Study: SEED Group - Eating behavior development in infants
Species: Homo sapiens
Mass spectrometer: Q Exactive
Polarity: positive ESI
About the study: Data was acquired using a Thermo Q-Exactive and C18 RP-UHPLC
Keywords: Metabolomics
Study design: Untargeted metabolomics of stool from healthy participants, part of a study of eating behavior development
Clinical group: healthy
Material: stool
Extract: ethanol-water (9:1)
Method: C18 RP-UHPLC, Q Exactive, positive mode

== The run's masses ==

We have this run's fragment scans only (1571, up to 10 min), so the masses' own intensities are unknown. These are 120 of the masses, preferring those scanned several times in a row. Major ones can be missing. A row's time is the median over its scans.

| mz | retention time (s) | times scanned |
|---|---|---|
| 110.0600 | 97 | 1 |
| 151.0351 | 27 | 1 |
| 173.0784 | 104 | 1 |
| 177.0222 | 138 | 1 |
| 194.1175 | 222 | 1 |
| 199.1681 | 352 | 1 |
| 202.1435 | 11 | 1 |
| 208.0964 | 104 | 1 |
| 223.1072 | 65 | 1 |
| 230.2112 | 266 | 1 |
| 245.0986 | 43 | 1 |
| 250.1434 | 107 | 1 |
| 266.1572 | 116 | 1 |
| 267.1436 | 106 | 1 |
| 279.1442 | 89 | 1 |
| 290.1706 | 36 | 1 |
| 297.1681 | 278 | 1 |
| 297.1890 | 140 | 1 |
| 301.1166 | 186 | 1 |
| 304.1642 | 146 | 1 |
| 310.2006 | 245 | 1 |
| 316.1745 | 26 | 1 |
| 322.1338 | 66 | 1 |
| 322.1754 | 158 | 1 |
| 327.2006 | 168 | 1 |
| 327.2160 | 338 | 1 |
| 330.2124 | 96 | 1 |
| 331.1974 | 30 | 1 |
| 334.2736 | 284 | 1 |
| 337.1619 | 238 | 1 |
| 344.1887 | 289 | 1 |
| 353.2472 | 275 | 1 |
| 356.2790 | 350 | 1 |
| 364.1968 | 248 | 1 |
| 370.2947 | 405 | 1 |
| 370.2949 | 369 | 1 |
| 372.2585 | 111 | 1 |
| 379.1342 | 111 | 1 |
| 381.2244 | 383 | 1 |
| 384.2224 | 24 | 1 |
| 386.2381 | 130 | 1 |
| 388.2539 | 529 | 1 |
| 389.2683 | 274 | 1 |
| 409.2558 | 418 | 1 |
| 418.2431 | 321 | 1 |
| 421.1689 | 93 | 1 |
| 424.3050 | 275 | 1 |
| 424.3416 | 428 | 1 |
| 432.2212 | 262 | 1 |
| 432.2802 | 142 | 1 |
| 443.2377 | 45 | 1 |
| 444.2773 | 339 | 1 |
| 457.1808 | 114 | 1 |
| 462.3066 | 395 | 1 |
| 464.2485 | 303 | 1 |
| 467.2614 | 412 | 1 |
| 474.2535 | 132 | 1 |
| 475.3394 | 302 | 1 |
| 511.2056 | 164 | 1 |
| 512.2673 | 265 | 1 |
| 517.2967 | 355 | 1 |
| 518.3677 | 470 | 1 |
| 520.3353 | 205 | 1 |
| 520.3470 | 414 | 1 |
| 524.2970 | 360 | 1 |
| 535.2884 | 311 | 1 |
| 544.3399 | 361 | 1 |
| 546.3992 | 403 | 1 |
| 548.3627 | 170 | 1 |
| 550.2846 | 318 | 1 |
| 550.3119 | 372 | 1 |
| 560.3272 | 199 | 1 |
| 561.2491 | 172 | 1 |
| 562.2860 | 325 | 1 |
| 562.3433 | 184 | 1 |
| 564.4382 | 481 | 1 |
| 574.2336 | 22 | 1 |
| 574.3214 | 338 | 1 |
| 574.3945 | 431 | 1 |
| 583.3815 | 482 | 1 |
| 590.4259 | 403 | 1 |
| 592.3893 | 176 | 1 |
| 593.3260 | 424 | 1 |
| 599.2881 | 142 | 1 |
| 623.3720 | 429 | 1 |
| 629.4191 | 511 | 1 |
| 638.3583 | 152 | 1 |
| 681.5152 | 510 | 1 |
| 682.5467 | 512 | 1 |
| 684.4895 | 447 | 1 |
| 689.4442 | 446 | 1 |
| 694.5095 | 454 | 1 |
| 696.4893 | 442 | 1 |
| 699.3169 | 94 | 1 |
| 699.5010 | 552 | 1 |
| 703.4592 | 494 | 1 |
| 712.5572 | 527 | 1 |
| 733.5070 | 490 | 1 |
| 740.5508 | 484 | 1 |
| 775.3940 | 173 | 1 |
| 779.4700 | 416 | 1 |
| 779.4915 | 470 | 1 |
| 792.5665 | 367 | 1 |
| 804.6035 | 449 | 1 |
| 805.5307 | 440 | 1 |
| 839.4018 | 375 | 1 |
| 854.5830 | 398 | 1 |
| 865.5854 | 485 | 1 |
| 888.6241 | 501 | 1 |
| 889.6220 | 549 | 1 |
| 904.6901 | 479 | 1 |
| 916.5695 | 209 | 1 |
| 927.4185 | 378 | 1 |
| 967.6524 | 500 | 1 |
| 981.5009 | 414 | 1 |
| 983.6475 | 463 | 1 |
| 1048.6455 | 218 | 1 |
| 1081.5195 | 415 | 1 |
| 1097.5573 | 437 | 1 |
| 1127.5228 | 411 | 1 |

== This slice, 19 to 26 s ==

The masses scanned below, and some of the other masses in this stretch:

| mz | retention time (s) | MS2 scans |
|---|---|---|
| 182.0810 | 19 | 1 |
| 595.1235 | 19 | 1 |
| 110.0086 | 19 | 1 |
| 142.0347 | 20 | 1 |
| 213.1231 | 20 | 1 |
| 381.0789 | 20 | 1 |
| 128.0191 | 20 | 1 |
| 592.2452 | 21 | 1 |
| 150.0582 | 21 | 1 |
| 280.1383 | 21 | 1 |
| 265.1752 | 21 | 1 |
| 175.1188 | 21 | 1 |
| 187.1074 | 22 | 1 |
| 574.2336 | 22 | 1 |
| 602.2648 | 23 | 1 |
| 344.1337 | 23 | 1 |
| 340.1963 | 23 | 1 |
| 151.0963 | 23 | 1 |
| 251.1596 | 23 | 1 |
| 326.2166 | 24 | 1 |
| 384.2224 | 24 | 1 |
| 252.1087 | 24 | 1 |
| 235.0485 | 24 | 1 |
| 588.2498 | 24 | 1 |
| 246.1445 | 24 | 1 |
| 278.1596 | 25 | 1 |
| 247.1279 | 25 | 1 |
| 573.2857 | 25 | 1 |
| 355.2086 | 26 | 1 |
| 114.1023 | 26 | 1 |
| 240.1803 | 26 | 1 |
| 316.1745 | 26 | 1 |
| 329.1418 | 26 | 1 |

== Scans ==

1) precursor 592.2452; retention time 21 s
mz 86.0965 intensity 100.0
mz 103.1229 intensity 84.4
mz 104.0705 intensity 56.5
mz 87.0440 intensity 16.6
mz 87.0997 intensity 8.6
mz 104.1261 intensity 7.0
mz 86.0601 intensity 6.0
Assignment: Small ions: 104.0705 C4H10NO2+, 103.1229 C5H15N2+, 87.0440 C4H7O2+, 86.0965 C5H12N+, 86.0601 C4H8NO+. Often a marker: 86.0965 (leucine or isoleucine immonium); isomers are possible. Formula candidates: C23H38N5O13+ 0.38. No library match.

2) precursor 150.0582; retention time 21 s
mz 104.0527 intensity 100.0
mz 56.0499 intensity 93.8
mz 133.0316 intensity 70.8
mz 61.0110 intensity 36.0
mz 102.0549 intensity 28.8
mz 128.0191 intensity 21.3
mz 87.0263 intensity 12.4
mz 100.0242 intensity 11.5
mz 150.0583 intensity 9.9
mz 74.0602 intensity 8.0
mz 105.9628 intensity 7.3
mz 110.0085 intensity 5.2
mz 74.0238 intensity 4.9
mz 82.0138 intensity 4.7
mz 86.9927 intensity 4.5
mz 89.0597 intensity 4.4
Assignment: Putatively Methionine (C5H11NO2S, [M+H]+): CSCCC(N)C(=O)O. (Organic acids and derivatives > Carboxylic acids and derivatives).
Fragment ions:
  56.0499 C3H6N+ (loss of C2H6O2S)
  61.0110 C2H5S+ (loss of C3H7NO2)
  74.0238 C2H4NO2+ (loss of C3H8S)
  74.0602 C3H8NO+ (loss of C2H4OS)
  87.0263 C4H7S+ (loss of CH5NO2)
  102.0549 C4H8NO2+ (loss of CH4S)
  104.0527 C4H10NS+ (loss of CH2O2)
  133.0316 C5H9O2S+ (loss of NH3)
  150.0583 precursor

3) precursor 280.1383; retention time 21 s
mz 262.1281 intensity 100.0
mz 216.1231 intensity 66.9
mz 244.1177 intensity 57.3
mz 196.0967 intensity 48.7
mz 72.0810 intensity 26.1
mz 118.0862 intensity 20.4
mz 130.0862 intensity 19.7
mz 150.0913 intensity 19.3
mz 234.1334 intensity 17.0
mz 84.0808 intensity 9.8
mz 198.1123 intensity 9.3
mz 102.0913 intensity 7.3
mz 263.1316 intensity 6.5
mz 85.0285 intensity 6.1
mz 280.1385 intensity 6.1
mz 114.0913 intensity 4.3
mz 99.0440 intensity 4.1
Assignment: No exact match. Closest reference: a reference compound, CC(C)(C)C(N)C(=O)OCC(=O)C(O)C(O)C(O)CO ([M+H]+ 294.1547), shifted by -14.0157 (-CH2). So [M+H]+ of C11H21NO7. Reads as one CH2 fewer (demethylated form or lower homolog). Treat the relationship as a lead only.
Fragment ions:
  72.0810 C4H10N+
  84.0808 C5H10N+
  85.0285 C4H5O2+
  102.0913 C5H12NO+
  114.0913 C6H12NO+
  118.0862 C5H12NO2+
  130.0862 C6H12NO2+
  150.0913 C9H12NO+
  196.0967 C10H14NO3+
  198.1123 C10H16NO3+
  216.1231 C10H18NO4+ (loss of CH2O2 + H2O)
  234.1334 C10H20NO5+ (loss of CH2O2)
  244.1177 C11H18NO5+ (loss of 2 H2O)
  262.1281 C11H20NO6+ (loss of H2O)
  280.1385 precursor

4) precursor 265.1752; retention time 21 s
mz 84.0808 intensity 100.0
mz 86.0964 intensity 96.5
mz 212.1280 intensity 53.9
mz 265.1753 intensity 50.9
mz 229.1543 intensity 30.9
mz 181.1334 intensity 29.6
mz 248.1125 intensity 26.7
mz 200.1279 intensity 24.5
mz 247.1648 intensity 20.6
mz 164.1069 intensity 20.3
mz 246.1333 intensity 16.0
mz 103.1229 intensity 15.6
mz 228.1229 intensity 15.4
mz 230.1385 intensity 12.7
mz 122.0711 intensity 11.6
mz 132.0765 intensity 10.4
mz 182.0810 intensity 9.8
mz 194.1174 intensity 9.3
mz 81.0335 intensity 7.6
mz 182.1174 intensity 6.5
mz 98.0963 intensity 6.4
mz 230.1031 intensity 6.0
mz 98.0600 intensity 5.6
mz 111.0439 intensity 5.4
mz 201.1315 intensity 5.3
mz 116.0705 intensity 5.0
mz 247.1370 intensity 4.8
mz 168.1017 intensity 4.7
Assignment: Ion C11H25N2O5+, likely [M+H]+ of C11H24N2O5; structure open. Confidence 0.96. Likely class: Organooxygen compounds.
Candidates for C11H24N2O5 [M+H]+, with the chance of each:
  0.13 NCCCCCNCC(=O)C(O)C(O)C(O)CO (in silico)
  0.03 NCCCCCNC(C=O)C(O)C(O)C(O)CO (in silico)
  0.84 none of these
Fragment ions:
  81.0335 C5H5O+
  84.0808 C5H10N+
  86.0964 C5H12N+
  98.0600 C5H8NO+
  98.0963 C6H12N+
  103.1229 C5H15N2+
  111.0439 C6H7O2+
  116.0705 C5H10NO2+
  164.1069 C10H14NO+
  168.1017 C9H14NO2+
  181.1334 C10H17N2O+
  182.1174 C10H16NO2+
  194.1174 C11H16NO2+
  200.1279 C10H18NO3+
  212.1280 C11H18NO3+ (loss of 2 H2O + NH3)
  229.1543 C11H21N2O3+ (loss of 2 H2O)
  230.1385 C11H20NO4+ (loss of H2O + NH3)
  247.1648 C11H23N2O4+ (loss of H2O)
  265.1753 precursor

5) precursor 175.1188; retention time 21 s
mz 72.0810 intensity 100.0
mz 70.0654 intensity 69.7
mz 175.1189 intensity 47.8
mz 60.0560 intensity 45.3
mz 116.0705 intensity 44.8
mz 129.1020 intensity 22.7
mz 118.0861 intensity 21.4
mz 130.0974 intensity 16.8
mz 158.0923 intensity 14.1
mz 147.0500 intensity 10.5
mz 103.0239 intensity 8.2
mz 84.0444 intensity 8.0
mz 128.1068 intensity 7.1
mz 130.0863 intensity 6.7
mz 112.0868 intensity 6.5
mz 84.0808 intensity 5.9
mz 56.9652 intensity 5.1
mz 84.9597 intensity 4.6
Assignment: Level 3: C6H14N4O2 | [M+H]+ | Arginine or isomer | N=C(N)NCCCC(N)C(=O)O. Compound class: Organic acids and derivatives / Carboxylic acids and derivatives.
Fragment ions:
  70.0654 C4H8N+
  72.0810 C4H10N+
  112.0868 C5H10N3+ (loss of CH5NO2)
  116.0705 C5H10NO2+ (loss of CH5N3)
  130.0974 C5H12N3O+ (loss of CH3NO)
  158.0923 C6H12N3O2+ (loss of NH3)
  175.1189 precursor

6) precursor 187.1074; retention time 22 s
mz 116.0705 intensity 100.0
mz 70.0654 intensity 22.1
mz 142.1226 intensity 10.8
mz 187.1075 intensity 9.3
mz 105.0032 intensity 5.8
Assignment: Ion C8H15N2O3+, likely [M+H]+ of C8H14N2O3; structure open. Confidence 0.98. Likely class: Carboxylic acids and derivatives.
Candidates for C8H14N2O3 [M+H]+, with the chance of each:
  0.41 Alanyl-proline, CC(N)C(=O)N1CCCC1C(=O)O
  0.13 1-[2-(methylamino)acetyl]pyrrolidine-2-carboxylic acid, CNCC(=O)N1CCCC1C(=O)O
  0.46 none of these
Fragment ions:
  70.0654 C4H8N+
  116.0705 C5H10NO2+ (loss of C3H5NO)
  187.1075 precursor

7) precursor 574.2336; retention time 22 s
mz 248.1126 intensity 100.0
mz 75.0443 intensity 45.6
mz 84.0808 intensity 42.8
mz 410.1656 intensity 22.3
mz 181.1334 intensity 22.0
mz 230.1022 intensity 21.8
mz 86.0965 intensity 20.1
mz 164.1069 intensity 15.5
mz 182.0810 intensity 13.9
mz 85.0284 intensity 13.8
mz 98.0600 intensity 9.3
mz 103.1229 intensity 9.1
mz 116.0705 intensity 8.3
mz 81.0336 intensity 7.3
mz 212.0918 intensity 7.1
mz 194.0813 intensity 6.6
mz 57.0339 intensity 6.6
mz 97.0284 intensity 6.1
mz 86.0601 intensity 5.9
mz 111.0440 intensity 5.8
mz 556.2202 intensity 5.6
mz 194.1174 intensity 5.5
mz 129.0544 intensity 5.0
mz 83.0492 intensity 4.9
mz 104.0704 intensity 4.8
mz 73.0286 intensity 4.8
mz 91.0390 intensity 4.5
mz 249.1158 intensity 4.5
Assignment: Composition C22H40NO16+; not identified further. Confidence 0.99.
Fragment ions:
  57.0339 C3H5O+
  73.0286 C3H5O2+
  75.0443 C3H7O2+
  81.0336 C5H5O+
  83.0492 C5H7O+
  84.0808 C5H10N+
  85.0284 C4H5O2+
  86.0601 C4H8NO+
  86.0965 C5H12N+
  91.0390 C3H7O3+
  97.0284 C5H5O2+
  98.0600 C5H8NO+
  104.0704 C4H10NO2+
  111.0440 C6H7O2+
  116.0705 C5H10NO2+
  129.0544 C6H9O3+
  164.1069 C10H14NO+
  182.0810 C9H12NO3+
  194.0813 C10H12NO3+
  194.1174 C11H16NO2+
  212.0918 C10H14NO4+
  230.1022 C10H16NO5+
  248.1126 C10H18NO6+
  410.1656 C16H28NO11+

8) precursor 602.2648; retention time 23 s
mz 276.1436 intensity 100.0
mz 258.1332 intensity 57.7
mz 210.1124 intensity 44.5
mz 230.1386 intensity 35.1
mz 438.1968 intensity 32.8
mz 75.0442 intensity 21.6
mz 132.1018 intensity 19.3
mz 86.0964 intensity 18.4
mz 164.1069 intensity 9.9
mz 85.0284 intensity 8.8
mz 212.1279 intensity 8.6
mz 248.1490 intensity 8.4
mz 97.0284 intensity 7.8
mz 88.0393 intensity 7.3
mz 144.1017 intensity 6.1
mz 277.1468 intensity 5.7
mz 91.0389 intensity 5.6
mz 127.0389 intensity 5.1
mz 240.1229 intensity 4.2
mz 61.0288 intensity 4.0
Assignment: Composition C24H44NO16+; not identified further. Confidence 0.92.
Fragment ions:
  61.0288 C2H5O2+
  75.0442 C3H7O2+
  85.0284 C4H5O2+
  86.0964 C5H12N+
  88.0393 C3H6NO2+
  91.0389 C3H7O3+
  97.0284 C5H5O2+
  127.0389 C6H7O3+
  132.1018 C6H14NO2+
  144.1017 C7H14NO2+
  164.1069 C10H14NO+
  210.1124 C11H16NO3+
  212.1279 C11H18NO3+
  230.1386 C11H20NO4+
  240.1229 C12H18NO4+
  248.1490 C11H22NO5+
  258.1332 C12H20NO5+
  276.1436 C12H22NO6+
  438.1968 C18H32NO11+

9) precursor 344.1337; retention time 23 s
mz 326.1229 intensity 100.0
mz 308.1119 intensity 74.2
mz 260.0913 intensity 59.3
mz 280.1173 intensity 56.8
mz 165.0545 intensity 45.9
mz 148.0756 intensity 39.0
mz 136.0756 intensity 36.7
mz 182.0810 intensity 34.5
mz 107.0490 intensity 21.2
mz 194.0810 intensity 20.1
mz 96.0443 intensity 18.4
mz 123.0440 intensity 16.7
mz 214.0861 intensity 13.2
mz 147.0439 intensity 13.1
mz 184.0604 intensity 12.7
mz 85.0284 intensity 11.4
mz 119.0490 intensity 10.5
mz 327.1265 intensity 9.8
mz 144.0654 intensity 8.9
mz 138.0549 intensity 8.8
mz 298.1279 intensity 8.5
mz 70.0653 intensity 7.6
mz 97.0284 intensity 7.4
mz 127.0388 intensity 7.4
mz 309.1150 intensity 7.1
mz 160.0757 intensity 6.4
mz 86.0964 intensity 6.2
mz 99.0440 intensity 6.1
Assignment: Ion C15H22NO8+, likely [M+H]+ of C15H21NO8; structure open. Confidence 0.96. Likely class: Carboxylic acids and derivatives.
Candidates for C15H21NO8 [M+H]+, with the chance of each:
  0.18 N-(1-deoxy-fructopyranos-1-yl)-tyrosine betaine, O=C(O)C(Cc1ccc(O)cc1)NCC1(O)OCC(O)C(O)C1O
  0.17 N-Fructosyl tyrosine, O=C(O)C(Cc1ccc(O)cc1)NCC1(O)OC(CO)C(O)C1O
  0.03 O=C(O)C(Cc1ccc(O)cc1)NCC(=O)C(O)C(O)C(O)CO
  0.62 none of these
Fragment ions:
  70.0653 C4H8N+
  85.0284 C4H5O2+
  86.0964 C5H12N+
  96.0443 C5H6NO+
  97.0284 C5H5O2+
  99.0440 C5H7O2+
  107.0490 C7H7O+
  119.0490 C8H7O+
  123.0440 C7H7O2+
  127.0388 C6H7O3+
  136.0756 C8H10NO+
  138.0549 C7H8NO2+
  144.0654 C6H10NO3+
  147.0439 C9H7O2+
  148.0756 C9H10NO+
  160.0757 C10H10NO+
  165.0545 C9H9O3+
  182.0810 C9H12NO3+
  184.0604 C8H10NO4+
  194.0810 C10H12NO3+
  214.0861 C13H12NO2+
  260.0913 C14H14NO4+
  280.1173 C14H18NO5+ (loss of CH2O2 + H2O)
  298.1279 C14H20NO6+ (loss of CH2O2)
  308.1119 C15H18NO6+ (loss of 2 H2O)
  326.1229 C15H20NO7+ (loss of H2O)

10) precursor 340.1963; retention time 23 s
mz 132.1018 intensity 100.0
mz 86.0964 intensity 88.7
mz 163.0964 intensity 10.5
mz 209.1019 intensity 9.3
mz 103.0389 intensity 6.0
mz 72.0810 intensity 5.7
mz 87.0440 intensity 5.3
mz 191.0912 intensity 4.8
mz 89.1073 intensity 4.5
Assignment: Best ion formula, uncertain: C14H30NO8+. Confidence 0.66.
Fragment ions:
  72.0810 C4H10N+
  86.0964 C5H12N+
  87.0440 C4H7O2+
  103.0389 C4H7O3+
  132.1018 C6H14NO2+
  163.0964 C7H15O4+
  191.0912 C8H15O5+
  209.1019 C8H17O6+

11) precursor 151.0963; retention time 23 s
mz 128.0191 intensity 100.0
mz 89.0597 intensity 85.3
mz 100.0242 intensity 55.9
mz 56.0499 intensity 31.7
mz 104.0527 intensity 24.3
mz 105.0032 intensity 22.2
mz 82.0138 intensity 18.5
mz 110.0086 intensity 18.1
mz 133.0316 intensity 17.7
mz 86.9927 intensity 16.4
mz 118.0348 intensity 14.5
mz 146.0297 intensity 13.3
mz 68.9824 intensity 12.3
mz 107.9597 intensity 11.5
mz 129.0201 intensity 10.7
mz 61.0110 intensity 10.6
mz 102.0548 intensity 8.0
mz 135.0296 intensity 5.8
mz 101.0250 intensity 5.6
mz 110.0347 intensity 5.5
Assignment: Composition C6H15O4+; not identified further. Much of the strong signal is not assigned to this ion.

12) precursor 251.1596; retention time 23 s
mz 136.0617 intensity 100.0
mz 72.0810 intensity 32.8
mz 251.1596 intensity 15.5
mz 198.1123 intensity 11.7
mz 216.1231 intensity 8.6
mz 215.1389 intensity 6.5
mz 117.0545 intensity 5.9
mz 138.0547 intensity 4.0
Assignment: Best ion formula, uncertain: C10H23N2O5+. This ion alone may not settle the call.

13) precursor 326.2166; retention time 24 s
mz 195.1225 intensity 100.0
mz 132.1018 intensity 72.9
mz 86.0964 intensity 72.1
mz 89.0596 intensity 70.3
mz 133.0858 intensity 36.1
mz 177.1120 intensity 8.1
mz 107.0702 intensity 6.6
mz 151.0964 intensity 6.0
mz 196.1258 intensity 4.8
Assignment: Best ion formula, uncertain: C14H32NO7+. This ion alone may not settle the call. Confidence 0.57.
Fragment ions:
  86.0964 C5H12N+
  89.0596 C4H9O2+
  107.0702 C4H11O3+
  132.1018 C6H14NO2+
  151.0964 C6H15O4+
  177.1120 C8H17O4+
  195.1225 C8H19O5+

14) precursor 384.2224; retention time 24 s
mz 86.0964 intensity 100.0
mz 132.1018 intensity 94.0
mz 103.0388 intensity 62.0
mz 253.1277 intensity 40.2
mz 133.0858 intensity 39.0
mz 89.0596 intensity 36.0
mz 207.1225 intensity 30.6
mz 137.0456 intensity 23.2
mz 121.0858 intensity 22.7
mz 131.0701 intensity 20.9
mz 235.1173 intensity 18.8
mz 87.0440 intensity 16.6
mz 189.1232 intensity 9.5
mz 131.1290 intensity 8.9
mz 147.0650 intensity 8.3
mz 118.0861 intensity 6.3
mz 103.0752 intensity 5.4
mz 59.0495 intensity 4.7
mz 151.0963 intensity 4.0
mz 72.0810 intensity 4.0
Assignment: Formula candidates: C16H34NO9+ 0.67. If C16H34NO9+: fragment formulas: 253.1277 C10H21O7+, 235.1173 C10H19O6+, 207.1225 C9H19O5+, 151.0963 C6H15O4+, 147.0650 C6H11O4+, 131.0701 C6H11O3+, 121.0858 C5H13O3+, 103.0752 C5H11O2+, 103.0388 C4H7O3+, 89.0596 C4H9O2+, 87.0440 C4H7O2+, 59.0495 C3H7O+. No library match.

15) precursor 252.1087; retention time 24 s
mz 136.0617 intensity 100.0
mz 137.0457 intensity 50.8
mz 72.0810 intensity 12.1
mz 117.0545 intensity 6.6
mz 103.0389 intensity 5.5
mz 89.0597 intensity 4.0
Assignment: Tentatively Deoxyadenosine, Nc1ncnc2c1ncn2C1CC(O)C(CO)O1 (C10H13N5O3, [M+H]+). Confidence 0.68. Likely class: Purine nucleosides.
Candidates for C10H13N5O3 [M+H]+, with the chance of each:
  0.68 Deoxyadenosine, Nc1ncnc2c1ncn2C1CC(O)C(CO)O1
  0.32 none of these
Fragment ions:
  72.0810 C4H10N+
  89.0597 C4H9O2+
  103.0389 C4H7O3+
  117.0545 C5H9O3+
  136.0617 C5H6N5+
  137.0457 C5H5N4O+

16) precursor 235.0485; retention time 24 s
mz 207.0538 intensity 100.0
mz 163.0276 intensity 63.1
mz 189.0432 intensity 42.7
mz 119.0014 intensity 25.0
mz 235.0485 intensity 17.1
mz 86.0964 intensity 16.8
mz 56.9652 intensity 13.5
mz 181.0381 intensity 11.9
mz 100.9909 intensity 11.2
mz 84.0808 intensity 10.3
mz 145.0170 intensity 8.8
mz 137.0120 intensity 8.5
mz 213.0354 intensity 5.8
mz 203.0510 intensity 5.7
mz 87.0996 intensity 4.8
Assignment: Reads as metal adduct ion. Confidence 0.90.

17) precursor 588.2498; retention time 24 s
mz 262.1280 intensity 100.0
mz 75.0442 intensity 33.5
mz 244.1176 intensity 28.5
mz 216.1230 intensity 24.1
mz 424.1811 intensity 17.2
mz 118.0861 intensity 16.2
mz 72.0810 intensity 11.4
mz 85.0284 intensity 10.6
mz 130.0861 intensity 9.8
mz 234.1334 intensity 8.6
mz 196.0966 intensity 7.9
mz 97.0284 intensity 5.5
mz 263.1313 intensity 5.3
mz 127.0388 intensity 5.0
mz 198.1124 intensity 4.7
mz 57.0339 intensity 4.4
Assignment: Ion C23H42NO16+, likely [M+H]+ of C23H41NO16; structure open. Confidence 0.95.
Fragment ions:
  57.0339 C3H5O+
  72.0810 C4H10N+
  75.0442 C3H7O2+
  85.0284 C4H5O2+
  97.0284 C5H5O2+
  118.0861 C5H12NO2+
  127.0388 C6H7O3+
  130.0861 C6H12NO2+
  196.0966 C10H14NO3+
  198.1124 C10H16NO3+
  216.1230 C10H18NO4+
  234.1334 C10H20NO5+
  244.1176 C11H18NO5+
  262.1280 C11H20NO6+
  424.1811 C17H30NO11+

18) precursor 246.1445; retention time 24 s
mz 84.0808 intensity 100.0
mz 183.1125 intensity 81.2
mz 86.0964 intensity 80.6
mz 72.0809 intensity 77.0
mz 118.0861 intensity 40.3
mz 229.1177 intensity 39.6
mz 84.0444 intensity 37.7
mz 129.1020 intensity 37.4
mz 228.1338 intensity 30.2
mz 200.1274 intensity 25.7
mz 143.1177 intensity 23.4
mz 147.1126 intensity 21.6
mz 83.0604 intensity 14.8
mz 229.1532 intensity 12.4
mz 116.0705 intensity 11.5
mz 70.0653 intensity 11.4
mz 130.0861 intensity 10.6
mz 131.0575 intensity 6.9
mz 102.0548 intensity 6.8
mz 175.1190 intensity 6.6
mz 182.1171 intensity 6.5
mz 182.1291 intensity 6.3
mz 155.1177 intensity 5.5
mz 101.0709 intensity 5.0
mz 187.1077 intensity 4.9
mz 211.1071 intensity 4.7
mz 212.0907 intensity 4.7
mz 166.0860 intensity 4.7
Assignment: Ion C10H20N3O4+, likely [M+H]+ of C10H19N3O4; structure open. Confidence 0.96. Likely class: Carboxylic acids and derivatives.
Fragment ions:
  70.0653 C4H8N+
  72.0809 C4H10N+
  83.0604 C4H7N2+
  84.0444 C4H6NO+
  84.0808 C5H10N+
  86.0964 C5H12N+
  101.0709 C4H9N2O+
  102.0548 C4H8NO2+
  116.0705 C5H10NO2+
  118.0861 C5H12NO2+
  129.1020 C6H13N2O+
  130.0861 C6H12NO2+
  143.1177 C7H15N2O+
  147.1126 C6H15N2O2+ (loss of C4H5NO2)
  155.1177 C8H15N2O+ (loss of C2H5NO3)
  166.0860 C9H12NO2+
  182.1291 C9H16N3O+ (loss of CH2O2 + H2O)
  183.1125 C9H15N2O2+ (loss of CH5NO2)
  187.1077 C8H15N2O3+ (loss of C2H5NO)
  211.1071 C10H15N2O3+ (loss of H2O + NH3)
  228.1338 C10H18N3O3+ (loss of H2O)
  229.1177 C10H17N2O4+ (loss of NH3)

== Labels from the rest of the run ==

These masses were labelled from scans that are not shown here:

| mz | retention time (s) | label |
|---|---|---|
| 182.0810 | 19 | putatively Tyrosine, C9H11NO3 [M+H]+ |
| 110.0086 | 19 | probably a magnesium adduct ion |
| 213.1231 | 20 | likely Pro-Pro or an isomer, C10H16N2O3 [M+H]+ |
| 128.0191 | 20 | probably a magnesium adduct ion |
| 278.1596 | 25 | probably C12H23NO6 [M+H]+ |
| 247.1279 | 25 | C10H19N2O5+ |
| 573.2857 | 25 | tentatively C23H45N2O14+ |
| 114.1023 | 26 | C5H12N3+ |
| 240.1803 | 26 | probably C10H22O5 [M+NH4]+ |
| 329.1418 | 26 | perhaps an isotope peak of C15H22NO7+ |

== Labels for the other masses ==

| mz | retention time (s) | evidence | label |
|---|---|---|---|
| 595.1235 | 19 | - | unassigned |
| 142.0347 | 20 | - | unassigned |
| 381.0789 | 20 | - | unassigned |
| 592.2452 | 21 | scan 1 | unassigned |
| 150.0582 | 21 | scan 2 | putatively Methionine, C5H11NO2S [M+H]+ |
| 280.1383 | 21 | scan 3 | probably C11H21NO7 [M+H]+ |
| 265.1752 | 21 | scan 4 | probably C11H24N2O5 [M+H]+ |
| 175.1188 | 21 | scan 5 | tentatively Arginine or an isomer, C6H14N4O2 [M+H]+ |
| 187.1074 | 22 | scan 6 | probably C8H14N2O3 [M+H]+ |
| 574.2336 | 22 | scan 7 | C22H40NO16+ |
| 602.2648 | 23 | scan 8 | C24H44NO16+ |
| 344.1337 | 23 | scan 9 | probably C15H21NO8 [M+H]+ |
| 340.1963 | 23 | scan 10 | tentatively C14H30NO8+ |
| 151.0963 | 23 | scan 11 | probably C6H15O4+ (the spectrum may be mixed) |
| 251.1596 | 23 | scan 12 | tentatively C10H23N2O5+ |
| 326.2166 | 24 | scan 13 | tentatively C14H32NO7+ |
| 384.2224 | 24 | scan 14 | unassigned |
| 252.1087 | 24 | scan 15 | tentatively Deoxyadenosine, C10H13N5O3 [M+H]+ |
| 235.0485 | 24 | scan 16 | probably a metal adduct ion |
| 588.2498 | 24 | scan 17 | probably C23H41NO16 [M+H]+ |
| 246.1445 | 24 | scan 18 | probably C10H19N3O4 [M+H]+ |
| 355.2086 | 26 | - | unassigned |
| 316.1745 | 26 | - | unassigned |